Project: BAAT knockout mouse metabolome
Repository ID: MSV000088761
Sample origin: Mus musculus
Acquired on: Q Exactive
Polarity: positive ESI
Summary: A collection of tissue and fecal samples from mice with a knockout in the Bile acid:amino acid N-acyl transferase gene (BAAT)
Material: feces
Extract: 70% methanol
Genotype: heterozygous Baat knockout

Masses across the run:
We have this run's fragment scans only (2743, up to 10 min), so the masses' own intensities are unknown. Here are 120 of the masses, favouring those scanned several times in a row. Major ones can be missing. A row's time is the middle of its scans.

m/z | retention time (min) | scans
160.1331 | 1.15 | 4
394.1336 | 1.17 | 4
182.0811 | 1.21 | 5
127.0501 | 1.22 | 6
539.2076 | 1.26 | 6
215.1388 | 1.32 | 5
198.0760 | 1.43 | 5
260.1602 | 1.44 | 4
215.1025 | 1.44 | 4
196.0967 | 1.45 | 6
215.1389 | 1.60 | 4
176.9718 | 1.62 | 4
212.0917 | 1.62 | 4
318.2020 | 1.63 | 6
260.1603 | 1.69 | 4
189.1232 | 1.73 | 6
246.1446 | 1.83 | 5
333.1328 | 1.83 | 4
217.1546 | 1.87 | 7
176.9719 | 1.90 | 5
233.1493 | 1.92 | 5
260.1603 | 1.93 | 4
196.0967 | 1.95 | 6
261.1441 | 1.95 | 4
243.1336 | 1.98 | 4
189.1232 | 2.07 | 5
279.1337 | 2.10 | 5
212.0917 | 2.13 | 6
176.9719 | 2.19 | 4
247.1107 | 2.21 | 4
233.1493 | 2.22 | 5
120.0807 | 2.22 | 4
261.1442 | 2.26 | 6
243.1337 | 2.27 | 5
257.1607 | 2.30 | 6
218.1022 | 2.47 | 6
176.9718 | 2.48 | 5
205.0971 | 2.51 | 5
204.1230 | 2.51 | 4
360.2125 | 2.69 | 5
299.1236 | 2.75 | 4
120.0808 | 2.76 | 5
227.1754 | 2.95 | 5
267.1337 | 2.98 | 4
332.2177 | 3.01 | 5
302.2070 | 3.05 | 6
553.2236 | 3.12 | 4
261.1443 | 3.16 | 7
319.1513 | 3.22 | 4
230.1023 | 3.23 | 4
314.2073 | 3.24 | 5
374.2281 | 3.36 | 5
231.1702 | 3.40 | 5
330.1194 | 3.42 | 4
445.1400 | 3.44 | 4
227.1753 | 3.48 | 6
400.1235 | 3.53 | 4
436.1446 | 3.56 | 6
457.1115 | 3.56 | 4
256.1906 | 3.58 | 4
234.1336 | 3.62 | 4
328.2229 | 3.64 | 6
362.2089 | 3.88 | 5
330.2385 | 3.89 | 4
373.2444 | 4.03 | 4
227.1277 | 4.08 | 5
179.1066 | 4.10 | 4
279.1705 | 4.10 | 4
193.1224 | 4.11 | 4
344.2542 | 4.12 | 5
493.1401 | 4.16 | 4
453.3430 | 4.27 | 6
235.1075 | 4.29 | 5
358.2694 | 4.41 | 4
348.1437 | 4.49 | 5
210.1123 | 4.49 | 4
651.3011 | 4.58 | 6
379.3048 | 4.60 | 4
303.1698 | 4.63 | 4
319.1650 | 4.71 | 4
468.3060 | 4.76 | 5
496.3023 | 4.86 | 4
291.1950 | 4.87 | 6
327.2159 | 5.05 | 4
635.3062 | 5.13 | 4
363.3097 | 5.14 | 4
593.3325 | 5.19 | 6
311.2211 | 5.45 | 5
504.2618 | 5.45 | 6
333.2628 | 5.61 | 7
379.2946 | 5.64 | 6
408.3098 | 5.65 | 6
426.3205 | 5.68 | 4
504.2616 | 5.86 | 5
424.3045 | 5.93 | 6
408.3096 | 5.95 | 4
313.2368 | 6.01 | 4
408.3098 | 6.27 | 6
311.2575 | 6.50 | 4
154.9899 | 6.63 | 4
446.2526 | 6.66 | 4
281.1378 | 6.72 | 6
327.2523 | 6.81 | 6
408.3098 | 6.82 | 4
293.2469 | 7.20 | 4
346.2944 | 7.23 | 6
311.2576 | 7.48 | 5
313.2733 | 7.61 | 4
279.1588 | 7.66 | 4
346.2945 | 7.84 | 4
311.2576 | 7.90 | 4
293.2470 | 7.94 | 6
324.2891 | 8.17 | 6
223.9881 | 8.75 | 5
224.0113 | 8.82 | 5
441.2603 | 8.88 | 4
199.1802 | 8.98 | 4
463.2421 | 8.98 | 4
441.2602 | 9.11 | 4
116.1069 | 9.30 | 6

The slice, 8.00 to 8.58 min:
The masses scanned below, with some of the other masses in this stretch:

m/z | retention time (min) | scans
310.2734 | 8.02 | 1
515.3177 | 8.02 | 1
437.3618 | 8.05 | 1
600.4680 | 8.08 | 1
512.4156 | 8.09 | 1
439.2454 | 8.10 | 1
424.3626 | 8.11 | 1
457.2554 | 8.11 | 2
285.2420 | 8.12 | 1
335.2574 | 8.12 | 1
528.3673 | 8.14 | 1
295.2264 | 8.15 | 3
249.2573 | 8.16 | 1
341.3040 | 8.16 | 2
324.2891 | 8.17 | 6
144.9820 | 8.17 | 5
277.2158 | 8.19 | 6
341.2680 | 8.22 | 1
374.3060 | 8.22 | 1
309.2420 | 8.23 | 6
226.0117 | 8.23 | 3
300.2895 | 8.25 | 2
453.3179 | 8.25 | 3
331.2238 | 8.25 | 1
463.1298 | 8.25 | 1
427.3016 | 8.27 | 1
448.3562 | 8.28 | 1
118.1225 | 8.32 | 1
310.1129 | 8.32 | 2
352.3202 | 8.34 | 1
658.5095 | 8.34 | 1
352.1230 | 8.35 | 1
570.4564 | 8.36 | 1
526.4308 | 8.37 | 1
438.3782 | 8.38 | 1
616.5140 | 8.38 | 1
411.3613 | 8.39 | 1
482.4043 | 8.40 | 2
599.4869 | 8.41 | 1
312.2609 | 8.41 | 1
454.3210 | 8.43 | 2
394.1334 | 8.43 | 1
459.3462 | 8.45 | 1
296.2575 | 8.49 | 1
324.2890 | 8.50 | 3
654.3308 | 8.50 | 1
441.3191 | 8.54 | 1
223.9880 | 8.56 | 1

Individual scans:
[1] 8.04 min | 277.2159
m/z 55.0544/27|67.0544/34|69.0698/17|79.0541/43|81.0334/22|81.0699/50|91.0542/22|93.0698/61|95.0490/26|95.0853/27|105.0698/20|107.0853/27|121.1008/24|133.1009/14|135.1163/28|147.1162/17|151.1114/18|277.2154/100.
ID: Composition C18H29O2+; not identified further. Estimated probability 1.00.
Peak formulas, by exact mass:
m/z 55.0544 C4H7+
m/z 67.0544 C5H7+
m/z 69.0698 C5H9+
m/z 79.0541 C6H7+
m/z 81.0334 C5H5O+
m/z 81.0699 C6H9+
m/z 91.0542 C7H7+
m/z 93.0698 C7H9+
m/z 95.0490 C6H7O+
m/z 95.0853 C7H11+
m/z 105.0698 C8H9+
m/z 107.0853 C8H11+
m/z 121.1008 C9H13+
m/z 133.1009 C10H13+
m/z 135.1163 C10H15+
m/z 147.1162 C11H15+
m/z 151.1114 C10H15O+
m/z 277.2154 C18H29O2+ (precursor)

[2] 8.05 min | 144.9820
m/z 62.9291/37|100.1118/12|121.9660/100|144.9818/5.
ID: Likely inorganic or metal-containing ion. This scan alone may not settle the call. Estimated probability 0.78.

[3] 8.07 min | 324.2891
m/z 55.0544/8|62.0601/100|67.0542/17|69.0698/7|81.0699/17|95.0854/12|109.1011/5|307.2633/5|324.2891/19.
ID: [M+H]+ of NAE 18:2, C20H37NO2. Estimated probability 0.98.
Peak formulas, by exact mass:
m/z 55.0544 C4H7+
m/z 62.0601 C2H8NO+
m/z 67.0542 C5H7+
m/z 69.0698 C5H9+
m/z 81.0699 C6H9+
m/z 95.0854 C7H11+
m/z 109.1011 C8H13+
m/z 307.2633 C20H35O2+ (loss of NH3)
m/z 324.2891 C20H38NO2+ (precursor)

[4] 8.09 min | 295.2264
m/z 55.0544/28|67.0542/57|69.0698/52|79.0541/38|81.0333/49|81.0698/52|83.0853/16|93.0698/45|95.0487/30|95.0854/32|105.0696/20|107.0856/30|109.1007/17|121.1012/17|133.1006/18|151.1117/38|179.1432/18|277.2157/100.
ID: Composition C18H31O3+; not identified further. Estimated probability 1.00.
Peak formulas, by exact mass:
m/z 55.0544 C4H7+
m/z 67.0542 C5H7+
m/z 69.0698 C5H9+
m/z 79.0541 C6H7+
m/z 81.0333 C5H5O+
m/z 81.0698 C6H9+
m/z 83.0853 C6H11+
m/z 93.0698 C7H9+
m/z 95.0487 C6H7O+
m/z 95.0854 C7H11+
m/z 105.0696 C8H9+
m/z 107.0856 C8H11+
m/z 109.1007 C8H13+
m/z 121.1012 C9H13+
m/z 133.1006 C10H13+
m/z 151.1117 C10H15O+
m/z 179.1432 C12H19O+
m/z 277.2157 C18H29O2+ (loss of H2O)

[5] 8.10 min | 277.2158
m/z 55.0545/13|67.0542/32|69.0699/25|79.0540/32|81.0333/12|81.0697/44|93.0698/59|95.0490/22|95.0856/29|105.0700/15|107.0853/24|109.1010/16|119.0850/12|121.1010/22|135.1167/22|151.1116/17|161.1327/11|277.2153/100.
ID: Composition C18H29O2+; not identified further. Possibly formed in the source. Estimated probability 1.00.
Peak formulas, by exact mass:
m/z 55.0545 C4H7+
m/z 67.0542 C5H7+
m/z 69.0699 C5H9+
m/z 79.0540 C6H7+
m/z 81.0333 C5H5O+
m/z 81.0697 C6H9+
m/z 93.0698 C7H9+
m/z 95.0490 C6H7O+
m/z 95.0856 C7H11+
m/z 105.0700 C8H9+
m/z 107.0853 C8H11+
m/z 109.1010 C8H13+
m/z 119.0850 C9H11+
m/z 121.1010 C9H13+
m/z 135.1167 C10H15+
m/z 151.1116 C10H15O+
m/z 161.1327 C12H17+
m/z 277.2153 C18H29O2+ (precursor)

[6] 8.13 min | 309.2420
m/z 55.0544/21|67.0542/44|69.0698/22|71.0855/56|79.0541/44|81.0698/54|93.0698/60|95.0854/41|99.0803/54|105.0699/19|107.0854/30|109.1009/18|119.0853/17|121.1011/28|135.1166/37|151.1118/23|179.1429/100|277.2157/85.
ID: Composition C19H33O3+; not identified further. Estimated probability 1.00. Likely class: Fatty Acyls.
Peak formulas, by exact mass:
m/z 55.0544 C4H7+
m/z 67.0542 C5H7+
m/z 69.0698 C5H9+
m/z 71.0855 C5H11+
m/z 79.0541 C6H7+
m/z 81.0698 C6H9+
m/z 93.0698 C7H9+
m/z 95.0854 C7H11+
m/z 99.0803 C6H11O+
m/z 105.0699 C8H9+
m/z 107.0854 C8H11+
m/z 109.1009 C8H13+
m/z 119.0853 C9H11+
m/z 121.1011 C9H13+
m/z 135.1166 C10H15+
m/z 151.1118 C10H15O+
m/z 179.1429 C12H19O+
m/z 277.2157 C18H29O2+ (loss of CH4O)

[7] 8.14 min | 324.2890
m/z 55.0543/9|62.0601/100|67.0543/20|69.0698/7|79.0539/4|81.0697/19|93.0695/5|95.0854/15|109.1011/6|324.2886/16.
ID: [M+H]+ of NAE 18:2, C20H37NO2. Estimated probability 0.98.
Peak formulas, by exact mass:
m/z 55.0543 C4H7+
m/z 62.0601 C2H8NO+
m/z 67.0543 C5H7+
m/z 69.0698 C5H9+
m/z 79.0539 C6H7+
m/z 81.0697 C6H9+
m/z 93.0695 C7H9+
m/z 95.0854 C7H11+
m/z 109.1011 C8H13+
m/z 324.2886 C20H38NO2+ (precursor)

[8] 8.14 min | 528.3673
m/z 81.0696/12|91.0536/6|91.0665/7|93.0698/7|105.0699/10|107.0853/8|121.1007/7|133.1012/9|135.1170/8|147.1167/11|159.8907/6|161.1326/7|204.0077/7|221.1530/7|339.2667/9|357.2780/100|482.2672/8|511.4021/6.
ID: Tentative composition C32H50NO5+. Estimated probability 0.72.
Peak formulas, by exact mass:
m/z 81.0696 C6H9+
m/z 91.0536 C7H7+
m/z 93.0698 C7H9+
m/z 105.0699 C8H9+
m/z 107.0853 C8H11+
m/z 121.1007 C9H13+
m/z 133.1012 C10H13+
m/z 135.1170 C10H15+
m/z 147.1167 C11H15+
m/z 161.1326 C12H17+
m/z 221.1530 C14H21O2+
m/z 339.2667 C24H35O+
m/z 357.2780 C24H37O2+

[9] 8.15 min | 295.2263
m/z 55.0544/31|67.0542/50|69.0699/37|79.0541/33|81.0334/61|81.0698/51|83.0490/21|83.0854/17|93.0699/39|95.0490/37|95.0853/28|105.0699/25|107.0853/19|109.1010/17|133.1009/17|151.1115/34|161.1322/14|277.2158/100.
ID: Composition C18H31O3+; not identified further. Estimated probability 1.00.
Peak formulas, by exact mass:
m/z 55.0544 C4H7+
m/z 67.0542 C5H7+
m/z 69.0699 C5H9+
m/z 79.0541 C6H7+
m/z 81.0334 C5H5O+
m/z 81.0698 C6H9+
m/z 83.0490 C5H7O+
m/z 83.0854 C6H11+
m/z 93.0699 C7H9+
m/z 95.0490 C6H7O+
m/z 95.0853 C7H11+
m/z 105.0699 C8H9+
m/z 107.0853 C8H11+
m/z 109.1010 C8H13+
m/z 133.1009 C10H13+
m/z 151.1115 C10H15O+
m/z 161.1322 C12H17+
m/z 277.2158 C18H29O2+ (loss of H2O)

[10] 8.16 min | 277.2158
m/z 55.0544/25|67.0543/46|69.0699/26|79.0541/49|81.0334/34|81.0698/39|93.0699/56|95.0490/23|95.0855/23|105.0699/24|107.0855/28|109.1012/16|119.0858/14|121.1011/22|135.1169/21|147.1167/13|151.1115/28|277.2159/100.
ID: Composition C18H29O2+; not identified further. Possibly formed in the source. Estimated probability 1.00.
Peak formulas, by exact mass:
m/z 55.0544 C4H7+
m/z 67.0543 C5H7+
m/z 69.0699 C5H9+
m/z 79.0541 C6H7+
m/z 81.0334 C5H5O+
m/z 81.0698 C6H9+
m/z 93.0699 C7H9+
m/z 95.0490 C6H7O+
m/z 95.0855 C7H11+
m/z 105.0699 C8H9+
m/z 107.0855 C8H11+
m/z 109.1012 C8H13+
m/z 119.0858 C9H11+
m/z 121.1011 C9H13+
m/z 135.1169 C10H15+
m/z 147.1167 C11H15+
m/z 151.1115 C10H15O+
m/z 277.2159 C18H29O2+ (precursor)

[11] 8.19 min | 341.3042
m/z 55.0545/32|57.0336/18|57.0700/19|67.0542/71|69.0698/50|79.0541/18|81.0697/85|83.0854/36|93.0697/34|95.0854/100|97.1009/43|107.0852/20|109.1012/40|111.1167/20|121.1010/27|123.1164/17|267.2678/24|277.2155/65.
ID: Composition C21H41O3+; not identified further. Estimated probability 1.00.
Candidates for C21H40O3 [M+H]+, with the chance of each:
(2-heptadec-8-enyl-1,3-dioxolan-4-yl)methanol, CCCCCCCCC=CCCCCCCCC1OCC(CO)O1 0.14
something else 0.86
Peak formulas, by exact mass:
m/z 55.0545 C4H7+
m/z 57.0336 C3H5O+
m/z 57.0700 C4H9+
m/z 67.0542 C5H7+
m/z 69.0698 C5H9+
m/z 79.0541 C6H7+
m/z 81.0697 C6H9+
m/z 83.0854 C6H11+
m/z 93.0697 C7H9+
m/z 95.0854 C7H11+
m/z 97.1009 C7H13+
m/z 107.0852 C8H11+
m/z 109.1012 C8H13+
m/z 111.1167 C8H15+
m/z 121.1010 C9H13+
m/z 123.1164 C9H15+
m/z 267.2678 C18H35O+ (loss of C3H6O2)

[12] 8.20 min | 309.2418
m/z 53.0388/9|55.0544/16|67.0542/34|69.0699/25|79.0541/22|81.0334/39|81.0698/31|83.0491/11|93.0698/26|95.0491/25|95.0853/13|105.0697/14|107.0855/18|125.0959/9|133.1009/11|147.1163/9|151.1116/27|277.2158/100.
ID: Composition C19H33O3+; not identified further. Estimated probability 1.00. Likely class: Fatty Acyls.
Peak formulas, by exact mass:
m/z 53.0388 C4H5+
m/z 55.0544 C4H7+
m/z 67.0542 C5H7+
m/z 69.0699 C5H9+
m/z 79.0541 C6H7+
m/z 81.0334 C5H5O+
m/z 81.0698 C6H9+
m/z 83.0491 C5H7O+
m/z 93.0698 C7H9+
m/z 95.0491 C6H7O+
m/z 95.0853 C7H11+
m/z 105.0697 C8H9+
m/z 107.0855 C8H11+
m/z 125.0959 C8H13O+
m/z 133.1009 C10H13+
m/z 147.1163 C11H15+
m/z 151.1116 C10H15O+
m/z 277.2158 C18H29O2+ (loss of CH4O)

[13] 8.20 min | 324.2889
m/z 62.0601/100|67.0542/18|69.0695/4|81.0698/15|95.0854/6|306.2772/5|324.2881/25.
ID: [M+H]+ of NAE 18:2, C20H37NO2. Estimated probability 0.97.
Peak formulas, by exact mass:
m/z 62.0601 C2H8NO+
m/z 67.0542 C5H7+
m/z 69.0695 C5H9+
m/z 81.0698 C6H9+
m/z 95.0854 C7H11+
m/z 324.2881 C20H38NO2+ (precursor)

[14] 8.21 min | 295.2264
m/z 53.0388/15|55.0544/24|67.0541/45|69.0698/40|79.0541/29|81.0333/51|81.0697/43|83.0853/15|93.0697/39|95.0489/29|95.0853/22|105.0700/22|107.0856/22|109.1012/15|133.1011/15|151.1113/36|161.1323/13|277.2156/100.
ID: Composition C18H31O3+; not identified further. Estimated probability 1.00.
Peak formulas, by exact mass:
m/z 53.0388 C4H5+
m/z 55.0544 C4H7+
m/z 67.0541 C5H7+
m/z 69.0698 C5H9+
m/z 79.0541 C6H7+
m/z 81.0333 C5H5O+
m/z 81.0697 C6H9+
m/z 83.0853 C6H11+
m/z 93.0697 C7H9+
m/z 95.0489 C6H7O+
m/z 95.0853 C7H11+
m/z 105.0700 C8H9+
m/z 107.0856 C8H11+
m/z 109.1012 C8H13+
m/z 133.1011 C10H13+
m/z 151.1113 C10H15O+
m/z 161.1323 C12H17+
m/z 277.2156 C18H29O2+ (loss of H2O)

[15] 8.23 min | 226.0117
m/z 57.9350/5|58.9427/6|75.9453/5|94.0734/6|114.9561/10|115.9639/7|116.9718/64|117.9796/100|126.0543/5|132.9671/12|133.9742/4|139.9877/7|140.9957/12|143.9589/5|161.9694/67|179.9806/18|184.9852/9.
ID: Likely inorganic or metal-containing ion. Estimated probability 0.80.

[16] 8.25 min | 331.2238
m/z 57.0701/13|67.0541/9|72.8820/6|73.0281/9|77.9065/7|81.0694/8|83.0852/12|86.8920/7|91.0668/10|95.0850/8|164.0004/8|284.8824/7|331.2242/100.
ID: A weak lead: FA 18:3;O methyl ester, C19H32O3, [M+Na]+. This ion alone may not settle the call. Estimated probability 0.60.
Peak formulas, by exact mass:
m/z 57.0701 C4H9+
m/z 67.0541 C5H7+
m/z 73.0281 C3H5O2+
m/z 81.0694 C6H9+
m/z 83.0852 C6H11+
m/z 95.0850 C7H11+
m/z 331.2242 C19H32NaO3+ (precursor)

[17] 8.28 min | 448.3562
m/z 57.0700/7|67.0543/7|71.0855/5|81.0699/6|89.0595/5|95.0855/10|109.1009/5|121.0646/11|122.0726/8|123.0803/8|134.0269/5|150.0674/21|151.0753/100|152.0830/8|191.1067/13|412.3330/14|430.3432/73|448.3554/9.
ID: Tentative formulas, best first: C24H51NO4P+ 0.16. Low-mass fragments fit 123.0803 C8H11O+, 121.0646 C8H9O+, 95.0855 C7H11+, 89.0595 C4H9O2+, 81.0699 C6H9+, 67.0543 C5H7+, 57.0700 C4H9+.

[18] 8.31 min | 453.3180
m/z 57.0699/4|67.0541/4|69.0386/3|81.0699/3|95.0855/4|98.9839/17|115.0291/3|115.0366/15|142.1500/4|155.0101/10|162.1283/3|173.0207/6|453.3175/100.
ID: [M+Na]+ of C24H46O6; a weak lead is Sorbitan stearate, CCCCCCCCCCCCCCCCCC(=O)OCC(O)C1OCC(O)C1O or something close to it. This scan alone may not settle the call. Estimated probability 0.53.
Peak formulas, by exact mass:
m/z 57.0699 C4H9+
m/z 67.0541 C5H7+
m/z 81.0699 C6H9+
m/z 95.0855 C7H11+
m/z 115.0366 C3H8NaO3+
m/z 453.3175 C24H46NaO6+ (precursor)

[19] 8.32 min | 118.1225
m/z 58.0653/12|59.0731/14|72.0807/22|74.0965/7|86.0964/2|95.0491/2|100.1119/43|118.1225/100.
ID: Tentatively N,N-Diethylethanolamine, CCN(CC)CCO (C6H15NO, [M+H]+). Estimated probability 0.60. Likely class: Organonitrogen compounds.
Candidates for C6H15NO [M+H]+, with the chance of each:
N,N-Diethylethanolamine, CCN(CC)CCO 0.60
something else 0.40
Peak formulas, by exact mass:
m/z 58.0653 C3H8N+ (loss of C3H8O)
m/z 72.0807 C4H10N+ (loss of C2H6O)
m/z 74.0965 C4H12N+ (loss of C2H4O)
m/z 86.0964 C5H12N+ (loss of CH4O)
m/z 100.1119 C6H14N+ (loss of H2O)
m/z 118.1225 C6H16NO+ (precursor)

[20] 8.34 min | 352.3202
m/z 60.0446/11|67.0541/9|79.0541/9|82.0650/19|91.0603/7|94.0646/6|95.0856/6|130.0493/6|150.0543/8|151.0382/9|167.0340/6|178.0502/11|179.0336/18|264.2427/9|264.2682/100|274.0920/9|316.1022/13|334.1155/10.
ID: Probably Cer 22:1;O2, C22H43NO3, as [M+H-H2O]+. Estimated probability 0.72.
Peak formulas, by exact mass:
m/z 60.0446 C2H6NO+
m/z 67.0541 C5H7+
m/z 79.0541 C6H7+
m/z 82.0650 C5H8N+
m/z 94.0646 C6H8N+
m/z 95.0856 C7H11+
m/z 264.2682 C18H34N+ (loss of C4H8O2)

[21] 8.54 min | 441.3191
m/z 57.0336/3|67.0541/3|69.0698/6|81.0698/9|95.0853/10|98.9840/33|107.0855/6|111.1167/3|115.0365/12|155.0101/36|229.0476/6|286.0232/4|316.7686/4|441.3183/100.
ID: Low-mass fragments fit 111.1167 C8H15+, 107.0855 C8H11+, 95.0853 C7H11+, 81.0698 C6H9+, 69.0698 C5H9+, 67.0541 C5H7+, 57.0336 C3H5O+.

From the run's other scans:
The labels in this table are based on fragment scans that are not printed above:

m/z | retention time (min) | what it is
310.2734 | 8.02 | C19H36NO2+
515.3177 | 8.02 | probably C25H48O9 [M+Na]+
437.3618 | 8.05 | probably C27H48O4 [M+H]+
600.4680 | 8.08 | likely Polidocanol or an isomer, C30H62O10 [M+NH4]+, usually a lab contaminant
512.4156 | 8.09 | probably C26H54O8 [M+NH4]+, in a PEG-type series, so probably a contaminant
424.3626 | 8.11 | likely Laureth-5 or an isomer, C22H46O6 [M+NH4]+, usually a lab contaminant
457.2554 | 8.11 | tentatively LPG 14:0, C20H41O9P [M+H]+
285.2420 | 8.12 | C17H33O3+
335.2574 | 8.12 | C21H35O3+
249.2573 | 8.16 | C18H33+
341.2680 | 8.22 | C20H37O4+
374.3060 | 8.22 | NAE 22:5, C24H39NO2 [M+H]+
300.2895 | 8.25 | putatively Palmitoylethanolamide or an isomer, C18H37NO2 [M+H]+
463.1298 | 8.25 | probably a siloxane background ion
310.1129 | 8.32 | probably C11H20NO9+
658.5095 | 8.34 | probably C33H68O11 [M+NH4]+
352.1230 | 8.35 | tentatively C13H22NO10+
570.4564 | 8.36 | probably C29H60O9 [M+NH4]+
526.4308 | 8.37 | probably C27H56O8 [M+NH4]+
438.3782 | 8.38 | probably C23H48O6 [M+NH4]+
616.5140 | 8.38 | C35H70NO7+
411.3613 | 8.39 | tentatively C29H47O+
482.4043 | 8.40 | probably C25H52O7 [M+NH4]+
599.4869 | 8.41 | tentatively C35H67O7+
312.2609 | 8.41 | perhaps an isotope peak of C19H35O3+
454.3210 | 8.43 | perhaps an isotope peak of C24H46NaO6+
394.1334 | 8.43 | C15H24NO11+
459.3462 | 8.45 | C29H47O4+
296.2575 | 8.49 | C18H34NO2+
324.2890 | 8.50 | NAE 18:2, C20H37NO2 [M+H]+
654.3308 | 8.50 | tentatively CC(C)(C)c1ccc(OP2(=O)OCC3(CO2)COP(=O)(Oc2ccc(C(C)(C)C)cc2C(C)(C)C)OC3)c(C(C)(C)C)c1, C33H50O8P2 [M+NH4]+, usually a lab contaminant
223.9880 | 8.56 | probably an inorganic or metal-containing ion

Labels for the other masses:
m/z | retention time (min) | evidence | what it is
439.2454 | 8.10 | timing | probably [M+H-H2O]+ of the molecule that gives 457.2554 (tentatively LPG 14:0)
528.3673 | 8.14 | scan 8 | tentatively C32H50NO5+
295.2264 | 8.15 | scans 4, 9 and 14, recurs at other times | C18H31O3+ (perhaps background, or a peak's tail)
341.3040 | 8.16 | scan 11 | C21H41O3+
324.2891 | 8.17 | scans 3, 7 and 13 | NAE 18:2, C20H37NO2 [M+H]+
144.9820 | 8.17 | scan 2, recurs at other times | probably an inorganic or metal-containing ion (perhaps background, or a peak's tail)
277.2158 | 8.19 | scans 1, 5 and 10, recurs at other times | C18H29O2+ (perhaps background, or a peak's tail)
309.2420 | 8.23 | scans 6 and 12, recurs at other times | C19H33O3+ (perhaps background, or a peak's tail)
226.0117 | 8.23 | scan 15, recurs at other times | probably an inorganic or metal-containing ion (perhaps background, or a peak's tail)
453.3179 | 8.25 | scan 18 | tentatively Sorbitan stearate or an isomer, C24H46O6 [M+Na]+, usually a lab contaminant
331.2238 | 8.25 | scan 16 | tentatively FA 18:3;O methyl ester, C19H32O3 [M+Na]+
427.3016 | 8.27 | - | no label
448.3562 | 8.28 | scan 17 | no label
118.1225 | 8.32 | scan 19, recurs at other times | tentatively N,N-Diethylethanolamine, C6H15NO [M+H]+, usually a lab contaminant (perhaps background, or a peak's tail)
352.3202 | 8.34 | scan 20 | likely Cer 22:1;O2, C22H43NO3 [M+H-H2O]+
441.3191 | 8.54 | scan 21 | no label

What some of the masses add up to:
- At 8.11 min, 2 masses probably come from one molecule, tentatively LPG 14:0 (C20H41O9P): 457.2554 [M+H]+ and 439.2454 [M+H-H2O]+.